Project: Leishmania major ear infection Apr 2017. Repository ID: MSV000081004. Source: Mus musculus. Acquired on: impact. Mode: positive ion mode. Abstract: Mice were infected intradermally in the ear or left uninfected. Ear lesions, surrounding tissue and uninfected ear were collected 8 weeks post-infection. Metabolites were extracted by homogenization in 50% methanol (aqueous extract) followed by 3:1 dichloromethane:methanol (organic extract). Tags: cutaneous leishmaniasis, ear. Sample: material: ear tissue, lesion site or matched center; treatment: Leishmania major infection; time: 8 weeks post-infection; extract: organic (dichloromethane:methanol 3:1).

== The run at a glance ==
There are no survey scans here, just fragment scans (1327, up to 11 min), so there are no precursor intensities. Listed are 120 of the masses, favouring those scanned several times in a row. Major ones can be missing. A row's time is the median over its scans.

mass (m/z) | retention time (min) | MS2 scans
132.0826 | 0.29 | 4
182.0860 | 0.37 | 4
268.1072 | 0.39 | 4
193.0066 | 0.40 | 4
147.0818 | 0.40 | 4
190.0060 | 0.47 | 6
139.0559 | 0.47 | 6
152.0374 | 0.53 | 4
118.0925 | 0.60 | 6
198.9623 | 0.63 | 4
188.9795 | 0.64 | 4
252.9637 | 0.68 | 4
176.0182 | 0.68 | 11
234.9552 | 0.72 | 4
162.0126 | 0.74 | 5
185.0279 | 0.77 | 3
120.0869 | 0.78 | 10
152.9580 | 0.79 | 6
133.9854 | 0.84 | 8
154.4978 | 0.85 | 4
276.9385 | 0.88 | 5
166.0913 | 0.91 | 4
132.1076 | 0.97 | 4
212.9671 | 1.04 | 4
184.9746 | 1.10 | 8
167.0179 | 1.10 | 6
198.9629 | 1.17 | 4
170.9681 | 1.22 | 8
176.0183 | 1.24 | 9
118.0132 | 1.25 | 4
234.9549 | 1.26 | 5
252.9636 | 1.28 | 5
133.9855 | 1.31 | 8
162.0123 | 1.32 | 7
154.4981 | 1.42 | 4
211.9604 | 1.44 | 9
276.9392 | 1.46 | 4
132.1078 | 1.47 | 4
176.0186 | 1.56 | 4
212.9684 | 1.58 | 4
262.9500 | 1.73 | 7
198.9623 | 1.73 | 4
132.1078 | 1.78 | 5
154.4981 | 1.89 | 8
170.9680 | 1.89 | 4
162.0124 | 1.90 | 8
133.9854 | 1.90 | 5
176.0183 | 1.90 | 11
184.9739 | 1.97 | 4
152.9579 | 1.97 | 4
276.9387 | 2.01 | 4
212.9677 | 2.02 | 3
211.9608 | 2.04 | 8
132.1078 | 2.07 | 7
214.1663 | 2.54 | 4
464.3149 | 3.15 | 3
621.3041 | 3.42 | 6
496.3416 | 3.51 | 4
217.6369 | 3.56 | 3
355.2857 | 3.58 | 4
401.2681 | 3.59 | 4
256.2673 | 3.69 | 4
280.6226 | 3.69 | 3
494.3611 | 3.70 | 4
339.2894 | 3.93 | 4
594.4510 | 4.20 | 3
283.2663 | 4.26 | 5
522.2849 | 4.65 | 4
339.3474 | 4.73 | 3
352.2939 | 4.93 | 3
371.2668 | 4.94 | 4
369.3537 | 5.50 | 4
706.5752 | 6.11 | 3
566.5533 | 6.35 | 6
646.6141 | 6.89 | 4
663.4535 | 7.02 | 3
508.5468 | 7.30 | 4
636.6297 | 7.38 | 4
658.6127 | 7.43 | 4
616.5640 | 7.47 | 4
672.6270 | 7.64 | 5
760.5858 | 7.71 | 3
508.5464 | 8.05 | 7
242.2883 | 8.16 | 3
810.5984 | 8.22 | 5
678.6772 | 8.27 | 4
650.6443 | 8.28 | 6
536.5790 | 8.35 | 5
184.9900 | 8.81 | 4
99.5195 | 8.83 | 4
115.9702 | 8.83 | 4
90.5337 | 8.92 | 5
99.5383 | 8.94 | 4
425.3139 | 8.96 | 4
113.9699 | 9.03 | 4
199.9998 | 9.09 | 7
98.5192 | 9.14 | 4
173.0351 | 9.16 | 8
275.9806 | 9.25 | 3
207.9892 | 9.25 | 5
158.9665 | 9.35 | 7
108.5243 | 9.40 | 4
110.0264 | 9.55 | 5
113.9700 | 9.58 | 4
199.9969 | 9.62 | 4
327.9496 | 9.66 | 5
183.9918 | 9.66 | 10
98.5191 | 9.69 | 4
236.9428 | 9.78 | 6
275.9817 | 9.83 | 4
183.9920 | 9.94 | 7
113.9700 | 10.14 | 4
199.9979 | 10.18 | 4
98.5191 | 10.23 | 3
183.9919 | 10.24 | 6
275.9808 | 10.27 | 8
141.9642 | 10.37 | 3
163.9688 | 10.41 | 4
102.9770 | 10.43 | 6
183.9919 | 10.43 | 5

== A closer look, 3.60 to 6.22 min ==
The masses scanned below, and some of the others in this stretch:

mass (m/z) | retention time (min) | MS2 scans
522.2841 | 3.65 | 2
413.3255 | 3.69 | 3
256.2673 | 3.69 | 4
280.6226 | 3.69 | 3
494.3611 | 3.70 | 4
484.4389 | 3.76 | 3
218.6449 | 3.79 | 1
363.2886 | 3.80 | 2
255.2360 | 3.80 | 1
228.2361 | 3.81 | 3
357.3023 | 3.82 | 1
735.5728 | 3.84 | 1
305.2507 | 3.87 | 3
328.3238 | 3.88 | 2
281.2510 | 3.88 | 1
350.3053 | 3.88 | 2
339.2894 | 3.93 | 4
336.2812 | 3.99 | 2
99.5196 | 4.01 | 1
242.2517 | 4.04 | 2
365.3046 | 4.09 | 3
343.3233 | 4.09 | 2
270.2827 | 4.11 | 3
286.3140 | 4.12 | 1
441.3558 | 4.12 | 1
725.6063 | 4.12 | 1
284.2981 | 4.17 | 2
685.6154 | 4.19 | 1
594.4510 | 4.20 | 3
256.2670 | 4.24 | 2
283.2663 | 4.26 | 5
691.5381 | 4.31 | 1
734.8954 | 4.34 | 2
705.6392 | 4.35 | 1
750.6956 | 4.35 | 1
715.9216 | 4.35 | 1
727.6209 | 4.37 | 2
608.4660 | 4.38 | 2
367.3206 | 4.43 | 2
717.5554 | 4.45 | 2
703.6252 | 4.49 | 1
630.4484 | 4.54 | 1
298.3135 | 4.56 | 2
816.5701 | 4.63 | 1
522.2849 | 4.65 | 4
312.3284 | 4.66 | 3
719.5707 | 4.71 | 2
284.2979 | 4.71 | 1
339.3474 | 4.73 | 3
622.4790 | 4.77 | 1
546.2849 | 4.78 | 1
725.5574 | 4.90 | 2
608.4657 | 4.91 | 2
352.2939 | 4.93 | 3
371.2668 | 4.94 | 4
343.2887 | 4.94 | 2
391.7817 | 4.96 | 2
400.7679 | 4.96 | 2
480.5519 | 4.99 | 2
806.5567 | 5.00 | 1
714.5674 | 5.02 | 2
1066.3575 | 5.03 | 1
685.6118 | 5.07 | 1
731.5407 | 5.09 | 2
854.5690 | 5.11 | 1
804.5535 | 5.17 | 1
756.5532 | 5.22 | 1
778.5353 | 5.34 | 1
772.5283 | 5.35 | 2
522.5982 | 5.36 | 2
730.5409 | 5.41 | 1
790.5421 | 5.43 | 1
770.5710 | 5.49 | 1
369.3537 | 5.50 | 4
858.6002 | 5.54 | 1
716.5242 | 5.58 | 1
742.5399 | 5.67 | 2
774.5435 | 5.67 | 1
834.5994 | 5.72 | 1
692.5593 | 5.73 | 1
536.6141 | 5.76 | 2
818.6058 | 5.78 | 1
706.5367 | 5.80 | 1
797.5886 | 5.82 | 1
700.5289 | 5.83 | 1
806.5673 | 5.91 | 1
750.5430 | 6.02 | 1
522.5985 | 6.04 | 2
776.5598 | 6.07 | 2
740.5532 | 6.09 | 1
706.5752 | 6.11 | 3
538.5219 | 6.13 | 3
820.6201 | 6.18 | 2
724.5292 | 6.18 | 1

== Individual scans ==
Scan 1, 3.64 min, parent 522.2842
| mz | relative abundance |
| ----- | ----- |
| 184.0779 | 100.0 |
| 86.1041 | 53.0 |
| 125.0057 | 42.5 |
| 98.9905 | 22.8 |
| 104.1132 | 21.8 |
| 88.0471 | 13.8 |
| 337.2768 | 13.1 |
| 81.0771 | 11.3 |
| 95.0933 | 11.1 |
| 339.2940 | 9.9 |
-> A weak lead: LPS 18:2, C24H44NO9P, [M+H]+. Some main peaks are unassigned, so the spectrum may be mixed.

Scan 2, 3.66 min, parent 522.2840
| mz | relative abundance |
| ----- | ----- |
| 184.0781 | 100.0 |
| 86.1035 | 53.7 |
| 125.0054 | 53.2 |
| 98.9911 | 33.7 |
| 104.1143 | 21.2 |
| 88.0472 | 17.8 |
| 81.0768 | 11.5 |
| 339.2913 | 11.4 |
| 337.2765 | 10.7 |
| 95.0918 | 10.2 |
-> A weak lead: LPS 18:2, C24H44NO9P, [M+H]+. Some main peaks are unassigned, so the spectrum may be mixed.

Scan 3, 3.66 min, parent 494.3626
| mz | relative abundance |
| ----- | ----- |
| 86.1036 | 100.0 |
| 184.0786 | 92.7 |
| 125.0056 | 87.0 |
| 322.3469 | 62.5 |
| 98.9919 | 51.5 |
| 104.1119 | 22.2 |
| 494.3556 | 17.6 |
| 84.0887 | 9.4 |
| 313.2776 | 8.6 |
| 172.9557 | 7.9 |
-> Tentative composition C25H53NO6P+. Some main peaks are unassigned, so the spectrum may be mixed.

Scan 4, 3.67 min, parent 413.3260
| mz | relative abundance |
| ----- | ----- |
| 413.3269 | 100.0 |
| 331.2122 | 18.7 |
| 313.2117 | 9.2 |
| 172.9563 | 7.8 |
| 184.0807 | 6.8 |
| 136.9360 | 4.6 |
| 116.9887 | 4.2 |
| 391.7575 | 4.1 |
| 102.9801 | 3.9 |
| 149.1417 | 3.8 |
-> No annotation.

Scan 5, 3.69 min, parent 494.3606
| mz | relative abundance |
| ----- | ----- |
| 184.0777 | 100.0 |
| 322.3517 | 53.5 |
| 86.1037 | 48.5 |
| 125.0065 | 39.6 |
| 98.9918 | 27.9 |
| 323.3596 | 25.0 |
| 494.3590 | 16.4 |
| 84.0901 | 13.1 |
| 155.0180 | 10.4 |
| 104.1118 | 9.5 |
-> Tentative composition C25H53NO6P+. Some main peaks are unassigned, so the spectrum may be mixed.

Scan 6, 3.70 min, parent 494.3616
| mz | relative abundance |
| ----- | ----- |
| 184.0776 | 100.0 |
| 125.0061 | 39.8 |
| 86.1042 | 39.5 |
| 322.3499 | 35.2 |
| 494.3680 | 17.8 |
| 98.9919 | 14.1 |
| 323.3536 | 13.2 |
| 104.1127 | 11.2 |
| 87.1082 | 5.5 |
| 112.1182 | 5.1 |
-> Ion formula C25H53NO6P+; adduct and structure open. Some main peaks are unassigned, so the spectrum may be mixed.

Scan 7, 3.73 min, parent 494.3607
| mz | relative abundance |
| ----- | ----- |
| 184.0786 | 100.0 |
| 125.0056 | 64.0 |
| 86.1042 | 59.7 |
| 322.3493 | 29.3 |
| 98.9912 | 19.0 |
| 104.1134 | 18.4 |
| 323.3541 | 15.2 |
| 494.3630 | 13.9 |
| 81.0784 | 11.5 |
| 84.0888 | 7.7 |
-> Ion formula C25H53NO6P+; adduct and structure open. Some main peaks are unassigned, so the spectrum may be mixed.

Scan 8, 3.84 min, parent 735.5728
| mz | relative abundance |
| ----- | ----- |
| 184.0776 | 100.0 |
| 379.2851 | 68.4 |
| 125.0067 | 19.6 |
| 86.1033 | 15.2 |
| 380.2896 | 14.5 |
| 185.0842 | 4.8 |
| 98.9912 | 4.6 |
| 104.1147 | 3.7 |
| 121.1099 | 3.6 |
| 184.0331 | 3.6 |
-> Tentative composition C42H80NaO8+. Some main peaks are unassigned, so the spectrum may be mixed.

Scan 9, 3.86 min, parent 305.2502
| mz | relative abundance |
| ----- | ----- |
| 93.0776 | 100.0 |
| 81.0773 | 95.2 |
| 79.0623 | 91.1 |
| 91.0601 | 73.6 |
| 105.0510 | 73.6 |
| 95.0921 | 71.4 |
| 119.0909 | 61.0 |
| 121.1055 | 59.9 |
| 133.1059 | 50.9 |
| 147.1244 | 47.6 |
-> No confident match or formula.

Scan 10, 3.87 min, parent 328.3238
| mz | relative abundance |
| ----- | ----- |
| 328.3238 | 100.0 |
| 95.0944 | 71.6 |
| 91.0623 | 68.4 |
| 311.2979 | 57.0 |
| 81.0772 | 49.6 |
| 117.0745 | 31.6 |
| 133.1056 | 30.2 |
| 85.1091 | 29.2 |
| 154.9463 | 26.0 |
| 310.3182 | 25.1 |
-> Tentative composition C20H42NO2+. This scan alone may not settle the call.

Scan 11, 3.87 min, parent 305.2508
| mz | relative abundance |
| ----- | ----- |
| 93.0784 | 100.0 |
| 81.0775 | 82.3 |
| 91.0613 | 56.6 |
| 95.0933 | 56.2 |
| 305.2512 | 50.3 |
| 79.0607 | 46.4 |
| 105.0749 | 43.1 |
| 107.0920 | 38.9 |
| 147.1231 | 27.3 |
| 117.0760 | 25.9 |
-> Unassigned.

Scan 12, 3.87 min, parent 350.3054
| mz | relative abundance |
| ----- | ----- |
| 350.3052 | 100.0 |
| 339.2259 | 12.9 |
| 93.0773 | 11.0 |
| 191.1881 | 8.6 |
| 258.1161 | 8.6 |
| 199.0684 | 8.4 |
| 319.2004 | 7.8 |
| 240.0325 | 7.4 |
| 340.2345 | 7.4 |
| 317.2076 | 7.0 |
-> Tentative composition C22H40NO2+. This scan alone may not settle the call.

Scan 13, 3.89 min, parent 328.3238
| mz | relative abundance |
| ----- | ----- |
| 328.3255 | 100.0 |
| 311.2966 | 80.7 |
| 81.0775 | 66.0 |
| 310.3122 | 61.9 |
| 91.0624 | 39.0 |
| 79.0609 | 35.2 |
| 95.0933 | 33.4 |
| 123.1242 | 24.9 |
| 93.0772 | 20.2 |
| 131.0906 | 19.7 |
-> Tentative composition C20H42NO2+. This scan alone may not settle the call.

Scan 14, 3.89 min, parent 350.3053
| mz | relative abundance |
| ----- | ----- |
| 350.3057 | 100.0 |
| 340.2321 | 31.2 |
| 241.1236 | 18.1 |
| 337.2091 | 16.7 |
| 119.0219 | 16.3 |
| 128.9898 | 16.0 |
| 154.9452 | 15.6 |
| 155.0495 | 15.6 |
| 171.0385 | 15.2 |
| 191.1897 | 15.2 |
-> Tentative composition C22H40NO2+. Some main peaks are unassigned, so the spectrum may be mixed.

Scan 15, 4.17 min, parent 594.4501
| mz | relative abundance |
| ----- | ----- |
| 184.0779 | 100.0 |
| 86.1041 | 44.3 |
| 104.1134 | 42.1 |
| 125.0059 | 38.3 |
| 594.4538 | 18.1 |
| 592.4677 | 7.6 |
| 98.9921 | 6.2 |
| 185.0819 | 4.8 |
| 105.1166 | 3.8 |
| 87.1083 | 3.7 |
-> Tentative composition C31H65NO7P+. This scan alone may not settle the call. Some main peaks are unassigned, so the spectrum may be mixed.

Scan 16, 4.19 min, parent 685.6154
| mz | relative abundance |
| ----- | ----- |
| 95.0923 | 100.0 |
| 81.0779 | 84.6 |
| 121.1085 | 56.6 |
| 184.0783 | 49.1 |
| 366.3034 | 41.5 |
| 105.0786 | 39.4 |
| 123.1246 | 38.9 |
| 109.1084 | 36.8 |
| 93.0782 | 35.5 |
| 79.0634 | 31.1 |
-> Unassigned.

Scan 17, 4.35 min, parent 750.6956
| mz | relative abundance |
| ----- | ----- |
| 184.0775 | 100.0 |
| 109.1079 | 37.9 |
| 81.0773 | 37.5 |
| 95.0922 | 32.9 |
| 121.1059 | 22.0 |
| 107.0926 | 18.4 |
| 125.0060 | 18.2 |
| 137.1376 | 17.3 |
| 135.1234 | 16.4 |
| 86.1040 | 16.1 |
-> Tentative composition C47H92NO5+. Some main peaks are unassigned, so the spectrum may be mixed.

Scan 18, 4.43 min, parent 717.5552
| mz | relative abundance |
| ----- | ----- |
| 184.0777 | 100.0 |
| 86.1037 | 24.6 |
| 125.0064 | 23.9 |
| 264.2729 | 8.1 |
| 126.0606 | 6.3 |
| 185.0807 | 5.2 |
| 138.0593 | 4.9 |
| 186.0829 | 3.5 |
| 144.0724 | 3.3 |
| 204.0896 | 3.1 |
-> Tentative composition C39H78N2O7P+.
Peaks: 184.0777 = C12H10NO+

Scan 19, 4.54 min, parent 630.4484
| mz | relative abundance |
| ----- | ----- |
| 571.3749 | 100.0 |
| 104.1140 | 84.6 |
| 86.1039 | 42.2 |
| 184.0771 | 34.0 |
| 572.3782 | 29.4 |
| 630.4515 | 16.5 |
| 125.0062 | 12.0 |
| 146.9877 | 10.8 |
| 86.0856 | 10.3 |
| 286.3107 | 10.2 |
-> Tentative composition C32H66NNaO7P+. This ion alone may not settle the call.

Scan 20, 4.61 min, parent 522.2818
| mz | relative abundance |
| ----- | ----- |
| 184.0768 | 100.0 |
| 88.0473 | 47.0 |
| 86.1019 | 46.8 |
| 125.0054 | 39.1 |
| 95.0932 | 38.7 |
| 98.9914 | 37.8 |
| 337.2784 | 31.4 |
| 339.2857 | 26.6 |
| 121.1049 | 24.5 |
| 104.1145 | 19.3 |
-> Tentative composition C24H45NO9P+. Some main peaks are unassigned, so the spectrum may be mixed.

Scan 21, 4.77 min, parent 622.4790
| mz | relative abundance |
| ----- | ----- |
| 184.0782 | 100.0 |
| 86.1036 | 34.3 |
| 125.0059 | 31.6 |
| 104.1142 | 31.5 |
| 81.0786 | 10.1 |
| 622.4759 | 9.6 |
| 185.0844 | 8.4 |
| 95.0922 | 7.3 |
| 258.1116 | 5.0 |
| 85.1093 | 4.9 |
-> Ion C33H69NO7P+, likely [M+H]+ of C33H68NO7P; structure open.

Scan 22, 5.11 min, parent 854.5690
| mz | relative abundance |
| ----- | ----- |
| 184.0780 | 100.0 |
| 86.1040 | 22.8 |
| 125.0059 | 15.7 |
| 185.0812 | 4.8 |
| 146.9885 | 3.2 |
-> Ion C50H81NO8P+, likely [M+H]+ of C50H80NO8P; structure open. (p = 0.93). Likely class: Glycerophospholipids.
Peaks: 184.0780 = C12H10NO+

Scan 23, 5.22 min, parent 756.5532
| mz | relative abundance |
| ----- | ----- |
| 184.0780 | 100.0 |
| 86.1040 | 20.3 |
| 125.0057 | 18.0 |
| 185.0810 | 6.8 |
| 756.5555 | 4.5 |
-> Ion C42H79NO8P+, likely [M+H]+ of C42H78NO8P; structure open. (p = 0.96). Likely class: Glycerophospholipids.
Peaks: 184.0780 = C12H10NO+ | 756.5555 = C42H79NO8P+ precursor

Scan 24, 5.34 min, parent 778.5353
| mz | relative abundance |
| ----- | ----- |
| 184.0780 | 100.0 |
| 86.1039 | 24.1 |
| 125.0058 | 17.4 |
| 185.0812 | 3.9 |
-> Ion C44H77NO8P+, likely [M+H]+ of C44H76NO8P; structure open. (p = 0.92). Likely class: Glycerophospholipids.
Peaks: 184.0780 = C12H10NO+

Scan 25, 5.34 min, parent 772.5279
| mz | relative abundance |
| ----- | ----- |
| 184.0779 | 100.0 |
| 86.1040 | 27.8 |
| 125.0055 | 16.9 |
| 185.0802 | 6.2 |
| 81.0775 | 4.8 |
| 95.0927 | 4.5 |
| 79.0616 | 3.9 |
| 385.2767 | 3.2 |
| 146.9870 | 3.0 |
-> Tentative composition C45H75NO7P+. This ion alone may not settle the call. (p = 0.65).
Peaks: 184.0779 = C12H10NO+

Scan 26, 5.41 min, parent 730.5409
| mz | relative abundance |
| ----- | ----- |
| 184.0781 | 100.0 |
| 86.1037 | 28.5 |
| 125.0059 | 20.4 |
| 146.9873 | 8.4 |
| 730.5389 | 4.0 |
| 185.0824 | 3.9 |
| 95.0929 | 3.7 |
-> Ion C40H77NO8P+, likely [M+H]+ of C40H76NO8P; structure open. (p = 0.95).
Peaks: 184.0781 = C12H10NO+ | 730.5389 = C40H77NO8P+ precursor

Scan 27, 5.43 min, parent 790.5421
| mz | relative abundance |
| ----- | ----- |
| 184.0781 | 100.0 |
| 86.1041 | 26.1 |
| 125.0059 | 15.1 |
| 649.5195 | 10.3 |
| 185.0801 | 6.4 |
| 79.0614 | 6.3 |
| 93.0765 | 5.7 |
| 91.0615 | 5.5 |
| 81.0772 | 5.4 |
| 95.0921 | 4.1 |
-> Tentative composition C45H77NO8P+. (p = 0.82). Likely class: Glycerophospholipids.
Peaks: 184.0781 = C12H10NO+

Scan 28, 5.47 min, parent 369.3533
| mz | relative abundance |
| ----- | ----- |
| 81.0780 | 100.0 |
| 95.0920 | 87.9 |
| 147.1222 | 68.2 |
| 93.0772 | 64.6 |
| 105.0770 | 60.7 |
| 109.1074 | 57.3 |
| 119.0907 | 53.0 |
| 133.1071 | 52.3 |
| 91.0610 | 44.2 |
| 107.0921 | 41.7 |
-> Ion formula C27H45+; adduct and structure open. This scan alone may not settle the call. Some main peaks are unassigned, so the spectrum may be mixed.

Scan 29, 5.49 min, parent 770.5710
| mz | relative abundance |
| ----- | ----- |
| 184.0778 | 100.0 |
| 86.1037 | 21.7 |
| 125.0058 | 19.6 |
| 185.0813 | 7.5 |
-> Ion C43H81NO8P+, likely [M+H]+ of C43H80NO8P; structure open. (p = 0.91). Likely class: Glycerophospholipids. This scan alone may not settle the call.
Peaks: 184.0778 = C12H10NO+

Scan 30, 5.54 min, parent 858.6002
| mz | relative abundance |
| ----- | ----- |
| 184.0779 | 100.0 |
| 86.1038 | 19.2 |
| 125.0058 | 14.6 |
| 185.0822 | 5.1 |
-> Ion C50H85NO8P+, likely [M+H]+ of C50H84NO8P; structure open. (p = 0.95). Likely class: Glycerophospholipids.
Peaks: 184.0779 = C12H10NO+

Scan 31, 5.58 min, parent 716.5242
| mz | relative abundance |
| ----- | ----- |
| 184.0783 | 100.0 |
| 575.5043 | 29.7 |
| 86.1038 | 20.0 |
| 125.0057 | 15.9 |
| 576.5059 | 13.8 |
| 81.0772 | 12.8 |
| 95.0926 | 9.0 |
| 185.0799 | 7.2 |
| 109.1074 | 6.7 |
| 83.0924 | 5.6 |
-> Ion formula C39H75NO8P+; adduct and structure open. (p = 0.98). Likely class: Glycerophospholipids. This scan alone may not settle the call.
Peaks: 184.0783 = C12H10NO+ | 575.5043 = C37H67O4+

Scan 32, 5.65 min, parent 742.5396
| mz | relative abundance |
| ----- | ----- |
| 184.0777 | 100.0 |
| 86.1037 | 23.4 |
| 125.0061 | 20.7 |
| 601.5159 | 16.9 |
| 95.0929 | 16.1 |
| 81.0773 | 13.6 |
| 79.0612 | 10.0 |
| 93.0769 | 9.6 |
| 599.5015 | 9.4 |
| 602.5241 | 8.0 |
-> Ion formula C41H77NO8P+; adduct and structure open. (p = 0.96). Likely class: Glycerophospholipids.
Peaks: 184.0777 = C12H10NO+

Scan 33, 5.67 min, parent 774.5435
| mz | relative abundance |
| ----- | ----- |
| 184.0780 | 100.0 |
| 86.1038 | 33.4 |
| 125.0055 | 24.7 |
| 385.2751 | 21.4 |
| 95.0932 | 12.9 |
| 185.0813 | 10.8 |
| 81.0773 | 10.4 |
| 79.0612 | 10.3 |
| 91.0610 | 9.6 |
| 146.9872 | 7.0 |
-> Tentative composition C45H77NO7P+. (p = 0.84). Likely class: Glycerophospholipids. This scan alone may not settle the call.
Peaks: 184.0780 = C12H10NO+

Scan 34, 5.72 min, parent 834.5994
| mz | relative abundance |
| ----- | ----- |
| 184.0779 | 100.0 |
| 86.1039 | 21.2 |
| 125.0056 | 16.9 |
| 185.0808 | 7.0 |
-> [M+H]+ of PC 40:6, C48H84NO8P. (p = 0.93).
Peaks: 184.0779 = C12H10NO+

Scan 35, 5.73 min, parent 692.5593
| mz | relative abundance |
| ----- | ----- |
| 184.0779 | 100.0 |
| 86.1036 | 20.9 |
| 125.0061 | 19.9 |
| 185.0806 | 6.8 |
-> [M+H]+ of PC O-30:0, C38H78NO7P. (p = 0.98).
Peaks: 184.0779 = C12H10NO+

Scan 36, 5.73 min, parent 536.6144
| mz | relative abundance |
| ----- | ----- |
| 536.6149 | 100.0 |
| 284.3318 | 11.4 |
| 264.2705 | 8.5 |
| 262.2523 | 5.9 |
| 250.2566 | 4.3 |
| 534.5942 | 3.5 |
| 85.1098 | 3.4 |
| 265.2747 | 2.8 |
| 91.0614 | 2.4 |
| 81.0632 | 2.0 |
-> Tentative composition C37H78N+. This scan alone may not settle the call.

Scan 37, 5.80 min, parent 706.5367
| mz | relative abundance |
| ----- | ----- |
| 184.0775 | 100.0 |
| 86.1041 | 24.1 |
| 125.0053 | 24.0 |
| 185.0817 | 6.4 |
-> Ion C38H77NO8P+, likely [M+H]+ of C38H76NO8P; structure open. (p = 0.97). Likely class: Glycerophospholipids.
Peaks: 184.0775 = C12H10NO+

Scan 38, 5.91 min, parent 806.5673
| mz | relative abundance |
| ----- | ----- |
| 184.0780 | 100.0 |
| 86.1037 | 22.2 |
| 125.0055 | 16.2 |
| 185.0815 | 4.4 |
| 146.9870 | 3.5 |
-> Likely the lipid PC 38:6 (C46H80NO8P, [M+H]+). (p = 0.82).
Peaks: 184.0780 = C12H10NO+

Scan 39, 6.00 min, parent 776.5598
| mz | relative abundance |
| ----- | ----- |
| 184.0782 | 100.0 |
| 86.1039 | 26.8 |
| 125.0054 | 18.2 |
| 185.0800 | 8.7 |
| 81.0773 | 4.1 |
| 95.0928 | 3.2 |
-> Ion C45H79NO7P+, likely [M+H]+ of C45H78NO7P; structure open. This scan alone may not settle the call. (p = 0.70).
Peaks: 184.0782 = C12H10NO+

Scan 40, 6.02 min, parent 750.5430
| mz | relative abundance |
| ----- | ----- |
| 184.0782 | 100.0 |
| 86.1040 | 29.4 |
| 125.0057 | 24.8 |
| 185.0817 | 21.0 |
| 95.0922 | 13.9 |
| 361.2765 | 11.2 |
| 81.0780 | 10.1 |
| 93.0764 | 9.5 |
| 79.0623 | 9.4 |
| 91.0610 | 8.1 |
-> Tentative composition C43H77NO7P+. (p = 0.75). Likely class: Glycerophospholipids.
Peaks: 184.0782 = C12H10NO+ | 361.2765 = C23H37O3+

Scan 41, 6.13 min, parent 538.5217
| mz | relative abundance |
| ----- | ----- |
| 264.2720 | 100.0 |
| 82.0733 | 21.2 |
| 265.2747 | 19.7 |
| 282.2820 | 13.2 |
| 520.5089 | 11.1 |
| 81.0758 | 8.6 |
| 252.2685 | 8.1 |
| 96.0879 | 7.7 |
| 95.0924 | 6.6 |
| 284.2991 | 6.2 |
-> Lipid: Cer 18:1;O2/16:0 (C34H67NO3, [M+H]+).
Peaks: 252.2685 = C17H34N+ | 264.2720 = C18H34N+ | 282.2820 = C18H36NO+ | 520.5089 = C34H66NO2+

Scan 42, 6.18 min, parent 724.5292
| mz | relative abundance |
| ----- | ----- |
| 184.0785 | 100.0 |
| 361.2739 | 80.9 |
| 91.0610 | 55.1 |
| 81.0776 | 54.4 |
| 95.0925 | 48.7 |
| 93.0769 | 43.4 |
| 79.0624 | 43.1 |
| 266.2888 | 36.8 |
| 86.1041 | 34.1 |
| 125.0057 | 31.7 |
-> Ion formula C41H75NO7P+; adduct and structure open. Some main peaks are unassigned, so the spectrum may be mixed.

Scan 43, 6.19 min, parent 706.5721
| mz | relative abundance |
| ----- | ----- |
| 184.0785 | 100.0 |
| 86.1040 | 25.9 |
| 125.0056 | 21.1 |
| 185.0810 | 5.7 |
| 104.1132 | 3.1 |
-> Tentative composition C39H81NO7P+. This scan alone may not settle the call. Some main peaks are unassigned, so the spectrum may be mixed.

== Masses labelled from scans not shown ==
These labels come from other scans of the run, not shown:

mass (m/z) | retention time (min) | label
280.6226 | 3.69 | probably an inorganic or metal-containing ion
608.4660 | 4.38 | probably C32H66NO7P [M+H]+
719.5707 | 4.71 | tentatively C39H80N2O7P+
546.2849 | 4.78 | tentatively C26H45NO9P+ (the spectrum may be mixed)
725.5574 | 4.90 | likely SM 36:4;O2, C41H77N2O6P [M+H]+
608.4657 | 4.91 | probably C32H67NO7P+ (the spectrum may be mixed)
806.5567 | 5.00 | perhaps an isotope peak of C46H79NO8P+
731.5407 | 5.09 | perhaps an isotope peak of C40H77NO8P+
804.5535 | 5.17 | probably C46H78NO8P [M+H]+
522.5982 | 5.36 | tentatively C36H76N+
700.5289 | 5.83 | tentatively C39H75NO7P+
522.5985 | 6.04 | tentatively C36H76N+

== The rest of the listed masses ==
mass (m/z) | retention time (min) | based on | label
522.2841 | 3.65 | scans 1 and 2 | tentatively LPS 18:2, C24H44NO9P [M+H]+ (the spectrum may be mixed)
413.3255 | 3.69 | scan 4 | unknown
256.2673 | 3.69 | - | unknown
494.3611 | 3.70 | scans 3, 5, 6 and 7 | tentatively C25H53NO6P+ (the spectrum may be mixed)
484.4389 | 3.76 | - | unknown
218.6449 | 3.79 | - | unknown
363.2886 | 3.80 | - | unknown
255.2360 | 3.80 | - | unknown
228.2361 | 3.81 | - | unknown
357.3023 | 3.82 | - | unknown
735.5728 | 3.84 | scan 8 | tentatively C42H80NaO8+ (the spectrum may be mixed)
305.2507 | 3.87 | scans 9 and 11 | unknown
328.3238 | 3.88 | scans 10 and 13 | tentatively C20H42NO2+
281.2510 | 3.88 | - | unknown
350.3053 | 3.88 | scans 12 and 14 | tentatively C22H40NO2+
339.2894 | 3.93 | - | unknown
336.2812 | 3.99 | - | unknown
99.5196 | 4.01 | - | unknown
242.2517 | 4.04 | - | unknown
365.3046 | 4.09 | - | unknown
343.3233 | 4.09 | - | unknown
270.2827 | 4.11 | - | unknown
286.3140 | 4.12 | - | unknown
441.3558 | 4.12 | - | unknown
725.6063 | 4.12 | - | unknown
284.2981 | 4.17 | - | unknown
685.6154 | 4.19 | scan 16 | unknown
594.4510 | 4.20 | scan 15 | tentatively C31H65NO7P+ (the spectrum may be mixed)
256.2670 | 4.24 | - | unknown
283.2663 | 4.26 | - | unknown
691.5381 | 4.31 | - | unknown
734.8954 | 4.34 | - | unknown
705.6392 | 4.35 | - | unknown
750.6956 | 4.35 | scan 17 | tentatively C47H92NO5+ (the spectrum may be mixed)
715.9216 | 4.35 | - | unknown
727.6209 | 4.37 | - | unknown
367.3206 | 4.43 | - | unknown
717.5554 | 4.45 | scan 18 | tentatively C39H78N2O7P+
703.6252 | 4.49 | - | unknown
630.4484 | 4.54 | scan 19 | tentatively C32H66NNaO7P+
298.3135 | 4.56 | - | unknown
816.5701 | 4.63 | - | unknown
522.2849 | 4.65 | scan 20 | tentatively C24H45NO9P+ (the spectrum may be mixed)
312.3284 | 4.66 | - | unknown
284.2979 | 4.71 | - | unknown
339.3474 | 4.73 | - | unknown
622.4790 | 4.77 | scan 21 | probably C33H68NO7P [M+H]+
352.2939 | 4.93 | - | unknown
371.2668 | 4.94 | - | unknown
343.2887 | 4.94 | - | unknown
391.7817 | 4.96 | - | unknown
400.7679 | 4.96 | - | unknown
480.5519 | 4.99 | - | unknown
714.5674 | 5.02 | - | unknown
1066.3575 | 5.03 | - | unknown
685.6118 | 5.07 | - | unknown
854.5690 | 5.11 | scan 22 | probably C50H80NO8P [M+H]+
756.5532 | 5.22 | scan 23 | probably C42H78NO8P [M+H]+
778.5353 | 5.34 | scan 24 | probably C44H76NO8P [M+H]+
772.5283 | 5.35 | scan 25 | tentatively C45H75NO7P+
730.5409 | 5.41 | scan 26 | probably C40H76NO8P [M+H]+
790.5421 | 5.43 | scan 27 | tentatively C45H77NO8P+
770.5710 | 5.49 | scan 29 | probably C43H80NO8P [M+H]+
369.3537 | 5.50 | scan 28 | probably C27H45+ (the spectrum may be mixed)
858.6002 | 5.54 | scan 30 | probably C50H84NO8P [M+H]+
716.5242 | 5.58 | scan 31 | probably C39H75NO8P+
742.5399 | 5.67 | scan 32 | C41H77NO8P+
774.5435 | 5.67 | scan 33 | tentatively C45H77NO7P+
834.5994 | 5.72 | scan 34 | PC 40:6, C48H84NO8P [M+H]+
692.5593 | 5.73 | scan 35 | PC O-30:0, C38H78NO7P [M+H]+
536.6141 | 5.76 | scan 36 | tentatively C37H78N+
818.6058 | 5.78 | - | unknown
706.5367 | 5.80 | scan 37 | probably C38H76NO8P [M+H]+
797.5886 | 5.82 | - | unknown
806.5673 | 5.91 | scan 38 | likely PC 38:6, C46H80NO8P [M+H]+
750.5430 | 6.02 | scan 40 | tentatively C43H77NO7P+
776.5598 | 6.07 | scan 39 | probably C45H78NO7P [M+H]+
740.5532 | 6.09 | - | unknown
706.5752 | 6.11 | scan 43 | tentatively C39H81NO7P+ (the spectrum may be mixed)
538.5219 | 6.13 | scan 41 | Cer 18:1;O2/16:0, C34H67NO3 [M+H]+
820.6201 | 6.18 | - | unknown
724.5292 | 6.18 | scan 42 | probably C41H75NO7P+ (the spectrum may be mixed)